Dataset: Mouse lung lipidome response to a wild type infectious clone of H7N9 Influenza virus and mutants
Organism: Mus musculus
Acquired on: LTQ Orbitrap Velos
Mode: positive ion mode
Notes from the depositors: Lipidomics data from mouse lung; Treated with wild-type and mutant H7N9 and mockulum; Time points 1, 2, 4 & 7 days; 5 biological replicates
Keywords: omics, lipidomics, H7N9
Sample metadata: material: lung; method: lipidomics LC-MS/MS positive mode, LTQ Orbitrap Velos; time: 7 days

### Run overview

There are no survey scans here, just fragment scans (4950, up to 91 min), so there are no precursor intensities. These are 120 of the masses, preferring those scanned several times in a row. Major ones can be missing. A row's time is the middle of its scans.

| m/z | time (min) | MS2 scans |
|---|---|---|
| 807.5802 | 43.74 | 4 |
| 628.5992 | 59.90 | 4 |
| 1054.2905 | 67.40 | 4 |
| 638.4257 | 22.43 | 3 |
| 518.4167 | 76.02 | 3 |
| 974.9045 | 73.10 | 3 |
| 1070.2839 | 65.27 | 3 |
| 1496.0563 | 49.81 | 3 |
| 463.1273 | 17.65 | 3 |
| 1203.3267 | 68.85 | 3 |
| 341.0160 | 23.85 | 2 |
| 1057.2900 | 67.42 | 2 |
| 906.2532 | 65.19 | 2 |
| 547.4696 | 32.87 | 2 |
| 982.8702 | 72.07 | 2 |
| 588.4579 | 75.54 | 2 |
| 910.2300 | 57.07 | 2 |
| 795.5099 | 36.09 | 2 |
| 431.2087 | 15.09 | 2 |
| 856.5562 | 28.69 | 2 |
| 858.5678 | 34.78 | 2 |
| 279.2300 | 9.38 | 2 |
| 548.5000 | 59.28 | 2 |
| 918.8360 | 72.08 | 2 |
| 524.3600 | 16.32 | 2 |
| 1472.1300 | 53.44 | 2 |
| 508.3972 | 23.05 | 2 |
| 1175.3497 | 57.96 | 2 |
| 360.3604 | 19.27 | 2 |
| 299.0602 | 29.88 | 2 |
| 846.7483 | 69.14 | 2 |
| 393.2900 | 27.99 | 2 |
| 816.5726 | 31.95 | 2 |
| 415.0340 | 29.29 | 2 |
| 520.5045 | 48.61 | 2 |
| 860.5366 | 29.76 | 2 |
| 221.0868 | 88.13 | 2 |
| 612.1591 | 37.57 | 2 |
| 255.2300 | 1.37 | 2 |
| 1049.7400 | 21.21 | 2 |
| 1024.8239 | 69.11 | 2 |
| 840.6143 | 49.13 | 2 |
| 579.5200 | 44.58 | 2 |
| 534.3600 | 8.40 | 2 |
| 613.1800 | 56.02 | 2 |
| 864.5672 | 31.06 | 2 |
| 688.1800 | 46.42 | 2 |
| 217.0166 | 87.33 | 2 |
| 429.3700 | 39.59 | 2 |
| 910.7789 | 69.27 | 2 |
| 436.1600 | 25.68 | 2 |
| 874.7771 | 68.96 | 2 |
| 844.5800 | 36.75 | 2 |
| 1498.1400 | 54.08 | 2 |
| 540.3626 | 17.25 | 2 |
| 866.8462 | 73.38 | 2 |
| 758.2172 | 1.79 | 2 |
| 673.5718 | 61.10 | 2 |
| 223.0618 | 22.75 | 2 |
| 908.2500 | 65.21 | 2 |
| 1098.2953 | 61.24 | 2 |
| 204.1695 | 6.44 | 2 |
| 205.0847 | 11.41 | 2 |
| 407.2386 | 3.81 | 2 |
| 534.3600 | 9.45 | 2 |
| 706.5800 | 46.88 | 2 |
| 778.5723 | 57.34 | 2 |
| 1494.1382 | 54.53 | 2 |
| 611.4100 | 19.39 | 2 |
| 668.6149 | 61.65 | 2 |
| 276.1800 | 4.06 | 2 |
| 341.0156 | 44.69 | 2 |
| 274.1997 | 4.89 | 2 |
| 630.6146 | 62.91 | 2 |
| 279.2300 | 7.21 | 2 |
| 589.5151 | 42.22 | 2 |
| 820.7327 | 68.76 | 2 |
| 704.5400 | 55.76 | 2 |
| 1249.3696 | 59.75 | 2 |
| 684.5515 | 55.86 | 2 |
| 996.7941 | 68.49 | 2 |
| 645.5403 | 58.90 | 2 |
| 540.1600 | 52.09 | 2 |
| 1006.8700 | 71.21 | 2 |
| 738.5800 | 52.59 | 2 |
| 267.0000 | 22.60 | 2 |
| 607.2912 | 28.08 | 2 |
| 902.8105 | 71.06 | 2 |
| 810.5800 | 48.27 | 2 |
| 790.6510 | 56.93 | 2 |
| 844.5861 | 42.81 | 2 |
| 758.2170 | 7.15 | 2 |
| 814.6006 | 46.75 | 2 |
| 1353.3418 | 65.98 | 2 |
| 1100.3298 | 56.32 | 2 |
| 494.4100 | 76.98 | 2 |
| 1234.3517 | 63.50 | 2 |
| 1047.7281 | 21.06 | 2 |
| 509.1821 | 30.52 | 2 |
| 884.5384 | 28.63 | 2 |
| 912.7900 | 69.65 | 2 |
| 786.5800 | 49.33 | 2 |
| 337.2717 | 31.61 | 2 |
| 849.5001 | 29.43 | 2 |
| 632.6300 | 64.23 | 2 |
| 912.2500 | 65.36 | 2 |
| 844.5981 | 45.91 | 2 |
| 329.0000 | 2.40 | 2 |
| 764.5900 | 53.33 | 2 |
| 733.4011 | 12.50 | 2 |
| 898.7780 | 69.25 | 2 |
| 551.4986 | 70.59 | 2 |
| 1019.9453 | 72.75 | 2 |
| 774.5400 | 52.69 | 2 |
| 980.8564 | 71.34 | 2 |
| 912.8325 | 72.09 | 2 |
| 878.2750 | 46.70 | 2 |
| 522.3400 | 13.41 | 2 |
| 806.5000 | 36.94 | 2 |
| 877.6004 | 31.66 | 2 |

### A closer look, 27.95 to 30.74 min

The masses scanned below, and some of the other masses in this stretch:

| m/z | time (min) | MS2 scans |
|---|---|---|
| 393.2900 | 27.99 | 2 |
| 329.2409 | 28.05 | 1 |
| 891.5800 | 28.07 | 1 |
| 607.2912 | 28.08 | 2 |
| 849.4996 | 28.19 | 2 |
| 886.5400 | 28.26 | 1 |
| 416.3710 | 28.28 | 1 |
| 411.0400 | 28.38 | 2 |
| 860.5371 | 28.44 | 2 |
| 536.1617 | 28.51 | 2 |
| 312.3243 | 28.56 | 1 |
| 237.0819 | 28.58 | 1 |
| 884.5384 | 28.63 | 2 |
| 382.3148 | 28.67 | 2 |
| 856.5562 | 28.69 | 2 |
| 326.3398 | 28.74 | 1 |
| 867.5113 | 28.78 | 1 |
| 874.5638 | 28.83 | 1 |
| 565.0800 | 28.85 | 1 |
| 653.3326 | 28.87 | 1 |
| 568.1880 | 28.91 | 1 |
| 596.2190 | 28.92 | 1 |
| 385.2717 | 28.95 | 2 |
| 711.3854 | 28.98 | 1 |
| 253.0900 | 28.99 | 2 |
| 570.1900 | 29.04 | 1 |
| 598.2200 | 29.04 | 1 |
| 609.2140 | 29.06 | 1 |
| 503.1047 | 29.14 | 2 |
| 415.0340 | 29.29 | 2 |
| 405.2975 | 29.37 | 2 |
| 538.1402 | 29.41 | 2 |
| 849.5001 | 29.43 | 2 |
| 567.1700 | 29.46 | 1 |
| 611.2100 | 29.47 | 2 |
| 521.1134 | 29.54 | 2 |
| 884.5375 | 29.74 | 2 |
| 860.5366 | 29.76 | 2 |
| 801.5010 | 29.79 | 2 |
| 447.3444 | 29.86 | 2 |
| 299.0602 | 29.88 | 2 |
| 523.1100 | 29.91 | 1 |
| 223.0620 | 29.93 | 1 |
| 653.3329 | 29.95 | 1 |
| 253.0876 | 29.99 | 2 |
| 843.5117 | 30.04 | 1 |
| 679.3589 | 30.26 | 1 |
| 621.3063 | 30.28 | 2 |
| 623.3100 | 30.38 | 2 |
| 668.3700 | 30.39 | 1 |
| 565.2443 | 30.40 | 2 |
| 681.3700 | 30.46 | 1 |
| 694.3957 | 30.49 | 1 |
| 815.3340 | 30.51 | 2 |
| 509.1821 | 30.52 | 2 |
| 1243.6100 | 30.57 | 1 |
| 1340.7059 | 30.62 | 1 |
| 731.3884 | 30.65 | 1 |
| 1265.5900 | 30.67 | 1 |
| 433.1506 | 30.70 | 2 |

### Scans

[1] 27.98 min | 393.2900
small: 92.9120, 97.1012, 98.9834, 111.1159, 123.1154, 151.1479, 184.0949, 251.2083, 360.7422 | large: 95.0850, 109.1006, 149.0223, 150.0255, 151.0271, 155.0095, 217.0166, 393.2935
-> By mass alone: 151.1479 C11H19+, 109.1006 C8H13+, 97.1012 C7H13+, 95.0850 C7H11+.

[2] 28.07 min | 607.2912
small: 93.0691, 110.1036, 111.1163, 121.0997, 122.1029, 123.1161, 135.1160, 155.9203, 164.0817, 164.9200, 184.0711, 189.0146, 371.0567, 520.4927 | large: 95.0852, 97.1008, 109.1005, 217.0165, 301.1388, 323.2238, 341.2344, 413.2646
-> By mass alone: 135.1160 C10H15+, 123.1161 C9H15+, 111.1163 C8H15+, 109.1005 C8H13+, 97.1008 C7H13+, 95.0852 C7H11+.

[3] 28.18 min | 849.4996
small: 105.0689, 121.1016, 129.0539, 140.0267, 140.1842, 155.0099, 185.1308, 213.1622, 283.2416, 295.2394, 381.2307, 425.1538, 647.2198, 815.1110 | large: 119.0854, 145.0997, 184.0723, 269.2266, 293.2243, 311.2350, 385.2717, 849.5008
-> By mass alone: 129.0539 C6H9O3+, 119.0854 C9H11+, 105.0689 C8H9+.

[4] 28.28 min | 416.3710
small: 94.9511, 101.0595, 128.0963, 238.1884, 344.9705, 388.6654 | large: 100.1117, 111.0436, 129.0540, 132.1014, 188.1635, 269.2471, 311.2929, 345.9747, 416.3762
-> Ranked ion formulas (unconfirmed): C24H50NO4+ 0.88. Assuming C24H50NO4+: assigned product ions: 311.2929 C20H39O2+, 269.2471 C17H33O2+, 188.1635 C10H22NO2+, 129.0540 C6H9O3+, 111.0436 C6H7O2+, 101.0595 C5H9O2+.

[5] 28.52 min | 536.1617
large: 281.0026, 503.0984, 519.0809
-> Likely siloxane background ion. This scan alone may not settle the call. (p = 0.93)

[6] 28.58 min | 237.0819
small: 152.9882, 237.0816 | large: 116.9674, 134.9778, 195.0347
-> Likely inorganic or metal-containing ion. (p = 0.93)

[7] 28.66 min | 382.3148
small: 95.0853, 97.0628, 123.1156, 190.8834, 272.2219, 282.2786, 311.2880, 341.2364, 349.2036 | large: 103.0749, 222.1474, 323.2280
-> By mass alone: 123.1156 C9H15+, 103.0749 C5H11O2+, 95.0853 C7H11+.

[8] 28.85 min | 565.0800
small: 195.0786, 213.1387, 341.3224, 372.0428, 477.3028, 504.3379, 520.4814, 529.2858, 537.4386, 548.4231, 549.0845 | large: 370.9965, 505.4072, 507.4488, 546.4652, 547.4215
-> Best ion formula, uncertain: C16H27N2O16P2+.

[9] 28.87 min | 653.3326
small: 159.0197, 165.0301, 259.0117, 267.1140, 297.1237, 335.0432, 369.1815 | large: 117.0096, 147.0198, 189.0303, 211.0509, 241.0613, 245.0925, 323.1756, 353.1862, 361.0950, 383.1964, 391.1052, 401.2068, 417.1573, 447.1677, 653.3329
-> Best ion formula, uncertain: C34H55O8P2+. (p = 0.57).
Fragment ions:
147.0198 C5H8O3P+
165.0301 C5H10O4P+
189.0303 C7H10O4P+
211.0509 C10H12O3P+
241.0613 C11H14O4P+
245.0925 C11H18O4P+
259.0117 C6H13O7P2+
267.1140 C14H20O3P+
297.1237 C15H22O4P+
323.1756 C18H28O3P+
335.0432 C12H17O7P2+
353.1862 C19H30O4P+
361.0950 C15H23O6P2+
369.1815 C19H30O5P+
383.1964 C20H32O5P+
391.1052 C16H25O7P2+
417.1573 C19H31O6P2+
447.1677 C20H33O7P2+
653.3329 C34H55O8P2+ precursor

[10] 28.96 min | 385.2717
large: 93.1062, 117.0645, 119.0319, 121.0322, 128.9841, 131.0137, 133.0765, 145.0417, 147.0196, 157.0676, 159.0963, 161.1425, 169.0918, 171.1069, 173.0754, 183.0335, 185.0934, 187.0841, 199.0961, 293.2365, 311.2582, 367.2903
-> Composition C25H37O3+; not identified further. This scan alone may not settle the call. Much of the strong signal is not assigned to this ion.

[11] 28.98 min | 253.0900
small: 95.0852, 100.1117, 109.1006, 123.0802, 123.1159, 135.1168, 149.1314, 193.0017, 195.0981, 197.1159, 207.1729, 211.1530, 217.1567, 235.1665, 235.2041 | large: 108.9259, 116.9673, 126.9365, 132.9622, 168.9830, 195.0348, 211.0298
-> By mass alone: 123.1159 C9H15+, 109.1006 C8H13+, 95.0852 C7H11+.

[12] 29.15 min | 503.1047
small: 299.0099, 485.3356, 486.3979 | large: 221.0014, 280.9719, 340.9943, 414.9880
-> Likely siloxane background ion. This scan alone may not settle the call. (p = 0.93)

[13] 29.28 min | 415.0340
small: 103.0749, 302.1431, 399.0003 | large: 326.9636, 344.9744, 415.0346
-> Likely inorganic or metal-containing ion. (p = 0.80)

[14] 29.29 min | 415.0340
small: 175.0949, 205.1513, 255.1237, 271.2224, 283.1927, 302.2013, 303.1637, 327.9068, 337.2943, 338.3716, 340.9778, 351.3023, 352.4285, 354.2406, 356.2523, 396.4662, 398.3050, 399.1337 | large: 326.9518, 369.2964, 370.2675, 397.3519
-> Likely inorganic or metal-containing ion. This scan alone may not settle the call. (p = 0.78)

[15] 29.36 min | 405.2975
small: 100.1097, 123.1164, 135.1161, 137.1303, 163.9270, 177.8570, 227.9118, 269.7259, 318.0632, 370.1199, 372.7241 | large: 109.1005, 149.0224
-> Best ion formula, uncertain: C25H41O4+. This scan alone may not settle the call. (p = 0.68).
Fragment ions:
109.1005 C8H13+
123.1164 C9H15+
135.1161 C10H15+
149.0224 C8H5O3+

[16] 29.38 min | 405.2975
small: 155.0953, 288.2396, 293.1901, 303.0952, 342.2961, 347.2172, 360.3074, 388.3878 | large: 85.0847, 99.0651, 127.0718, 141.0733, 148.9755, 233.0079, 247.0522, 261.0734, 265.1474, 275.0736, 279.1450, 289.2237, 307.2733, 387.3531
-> Best ion formula, uncertain: C25H41O4+. This scan alone may not settle the call. Much of the strong signal is not assigned to this ion.

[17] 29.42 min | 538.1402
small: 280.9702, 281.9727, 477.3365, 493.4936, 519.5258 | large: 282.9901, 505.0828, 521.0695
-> Likely siloxane background ion. This scan alone may not settle the call. (p = 0.79)

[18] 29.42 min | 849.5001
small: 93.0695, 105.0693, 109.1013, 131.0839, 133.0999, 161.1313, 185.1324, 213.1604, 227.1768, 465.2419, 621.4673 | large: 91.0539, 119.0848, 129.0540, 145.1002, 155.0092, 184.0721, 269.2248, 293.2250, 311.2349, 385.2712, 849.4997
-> By mass alone: 161.1313 C12H17+, 145.1002 C11H13+, 133.0999 C10H13+, 129.0540 C6H9O3+, 119.0848 C9H11+, 109.1013 C8H13+, 105.0693 C8H9+, 93.0695 C7H9+, 91.0539 C7H7+.

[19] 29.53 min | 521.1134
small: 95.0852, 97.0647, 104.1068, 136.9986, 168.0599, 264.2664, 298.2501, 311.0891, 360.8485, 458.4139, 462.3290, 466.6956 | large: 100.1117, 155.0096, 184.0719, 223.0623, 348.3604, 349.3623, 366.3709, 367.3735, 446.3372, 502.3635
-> By mass alone: 104.1068 C5H14NO+, 100.1117 C6H14N+, 97.0647 C6H9O+, 95.0852 C7H11+.

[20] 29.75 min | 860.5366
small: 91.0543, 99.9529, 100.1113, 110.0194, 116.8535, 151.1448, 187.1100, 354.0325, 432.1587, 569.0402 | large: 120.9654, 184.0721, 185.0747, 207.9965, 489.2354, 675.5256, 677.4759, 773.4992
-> By mass alone: 100.1113 C6H14N+, 91.0543 C7H7+.

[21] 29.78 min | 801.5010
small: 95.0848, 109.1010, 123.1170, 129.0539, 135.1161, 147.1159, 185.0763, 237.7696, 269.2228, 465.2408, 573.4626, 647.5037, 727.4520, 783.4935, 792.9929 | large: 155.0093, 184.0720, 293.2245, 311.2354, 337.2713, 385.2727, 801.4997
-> By mass alone: 135.1161 C10H15+, 129.0539 C6H9O3+, 109.1010 C8H13+, 95.0848 C7H11+.

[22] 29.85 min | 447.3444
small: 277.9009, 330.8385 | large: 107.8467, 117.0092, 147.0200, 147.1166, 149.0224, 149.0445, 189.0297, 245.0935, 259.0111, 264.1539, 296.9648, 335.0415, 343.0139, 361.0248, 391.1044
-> Best ion formula, uncertain: C28H47O4+. This ion alone may not settle the call.

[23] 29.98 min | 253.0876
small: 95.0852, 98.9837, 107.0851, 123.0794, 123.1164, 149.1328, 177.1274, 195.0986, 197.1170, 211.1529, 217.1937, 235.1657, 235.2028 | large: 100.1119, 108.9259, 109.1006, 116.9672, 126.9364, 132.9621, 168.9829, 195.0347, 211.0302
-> By mass alone: 123.1164 C9H15+, 109.1006 C8H13+, 95.0852 C7H11+.

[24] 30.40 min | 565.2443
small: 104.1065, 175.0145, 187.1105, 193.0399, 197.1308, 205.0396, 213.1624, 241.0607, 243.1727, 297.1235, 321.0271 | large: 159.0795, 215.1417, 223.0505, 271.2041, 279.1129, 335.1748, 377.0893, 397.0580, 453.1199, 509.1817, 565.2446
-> Best ion formula, uncertain: C29H43O7P2+. (p = 0.58).
Fragment ions:
159.0795 C11H11O+
213.1624 C16H21+
215.1417 C15H19O+
223.0505 C11H12O3P+
241.0607 C11H14O4P+
243.1727 C17H23O+
271.2041 C19H27O+
279.1129 C15H20O3P+
297.1235 C15H22O4P+
335.1748 C19H28O3P+
377.0893 C15H23O7P2+
397.0580 C17H19O7P2+
453.1199 C21H27O7P2+
509.1817 C25H35O7P2+
565.2446 C29H43O7P2+ precursor

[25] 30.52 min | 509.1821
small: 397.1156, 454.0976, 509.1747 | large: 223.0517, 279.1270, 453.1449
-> Ranked ion formulas (unconfirmed): C26H29N4O5S+ 0.10.

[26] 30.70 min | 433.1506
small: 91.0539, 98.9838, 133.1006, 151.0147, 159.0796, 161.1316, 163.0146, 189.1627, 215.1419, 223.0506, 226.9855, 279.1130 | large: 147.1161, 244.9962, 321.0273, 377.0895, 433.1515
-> Neutral losses: C4H8 to 377.0895. By mass alone: 161.1316 C12H17+, 147.1161 C11H15+. Ranked ion formulas (unconfirmed): C19H31O7P2+ 0.24.

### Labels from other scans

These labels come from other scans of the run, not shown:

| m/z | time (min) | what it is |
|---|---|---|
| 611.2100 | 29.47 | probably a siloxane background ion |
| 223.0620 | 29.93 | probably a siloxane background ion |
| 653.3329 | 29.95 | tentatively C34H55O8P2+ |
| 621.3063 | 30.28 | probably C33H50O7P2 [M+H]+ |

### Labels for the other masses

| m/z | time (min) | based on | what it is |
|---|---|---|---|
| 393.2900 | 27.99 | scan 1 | unknown |
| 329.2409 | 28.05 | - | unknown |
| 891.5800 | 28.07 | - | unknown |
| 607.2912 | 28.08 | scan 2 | unknown |
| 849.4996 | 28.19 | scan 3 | unknown |
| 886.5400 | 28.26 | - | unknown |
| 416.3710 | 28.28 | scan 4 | unknown |
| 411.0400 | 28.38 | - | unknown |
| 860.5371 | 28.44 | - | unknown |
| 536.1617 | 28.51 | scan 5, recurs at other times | probably a siloxane background ion (perhaps background, or a peak's tail) |
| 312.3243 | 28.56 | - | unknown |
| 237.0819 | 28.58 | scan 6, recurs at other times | probably an inorganic or metal-containing ion (perhaps background, or a peak's tail) |
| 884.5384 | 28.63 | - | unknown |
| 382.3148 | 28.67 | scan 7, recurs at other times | unknown (perhaps background, or a peak's tail) |
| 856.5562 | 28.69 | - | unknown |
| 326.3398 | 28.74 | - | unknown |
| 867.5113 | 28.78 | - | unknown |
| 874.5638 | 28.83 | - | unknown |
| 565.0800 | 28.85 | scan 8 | tentatively C16H27N2O16P2+ |
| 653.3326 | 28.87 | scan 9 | tentatively C34H55O8P2+ |
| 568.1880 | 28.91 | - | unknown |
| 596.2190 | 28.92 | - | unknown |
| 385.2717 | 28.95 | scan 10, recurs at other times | probably C25H37O3+ (the spectrum may be mixed) (perhaps background, or a peak's tail) |
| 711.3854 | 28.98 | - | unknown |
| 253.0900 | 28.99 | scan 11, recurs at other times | unknown (perhaps background, or a peak's tail) |
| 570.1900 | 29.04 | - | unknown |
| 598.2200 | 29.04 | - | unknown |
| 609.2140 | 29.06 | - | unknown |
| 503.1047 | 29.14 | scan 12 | probably a siloxane background ion |
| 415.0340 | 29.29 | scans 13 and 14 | probably an inorganic or metal-containing ion |
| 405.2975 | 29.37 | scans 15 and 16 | tentatively C25H41O4+ |
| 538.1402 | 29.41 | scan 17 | probably a siloxane background ion |
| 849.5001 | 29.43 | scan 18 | unknown |
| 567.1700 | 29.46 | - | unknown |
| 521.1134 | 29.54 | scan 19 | unknown |
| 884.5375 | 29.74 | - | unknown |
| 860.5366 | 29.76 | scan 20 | unknown |
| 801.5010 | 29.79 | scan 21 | unknown |
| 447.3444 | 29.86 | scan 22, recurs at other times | tentatively C28H47O4+ (perhaps background, or a peak's tail) |
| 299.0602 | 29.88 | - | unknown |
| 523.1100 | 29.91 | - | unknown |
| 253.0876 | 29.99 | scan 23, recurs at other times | unknown (perhaps background, or a peak's tail) |
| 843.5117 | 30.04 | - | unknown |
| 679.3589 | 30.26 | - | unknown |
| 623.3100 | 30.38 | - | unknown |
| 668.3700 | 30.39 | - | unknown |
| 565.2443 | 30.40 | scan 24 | tentatively C29H43O7P2+ |
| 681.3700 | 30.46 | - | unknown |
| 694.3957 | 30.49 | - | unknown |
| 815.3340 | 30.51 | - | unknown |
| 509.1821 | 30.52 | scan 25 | unknown |
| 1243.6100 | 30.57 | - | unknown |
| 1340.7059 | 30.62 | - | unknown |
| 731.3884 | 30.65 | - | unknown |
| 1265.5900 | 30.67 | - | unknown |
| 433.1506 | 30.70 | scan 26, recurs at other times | unknown (perhaps background, or a peak's tail) |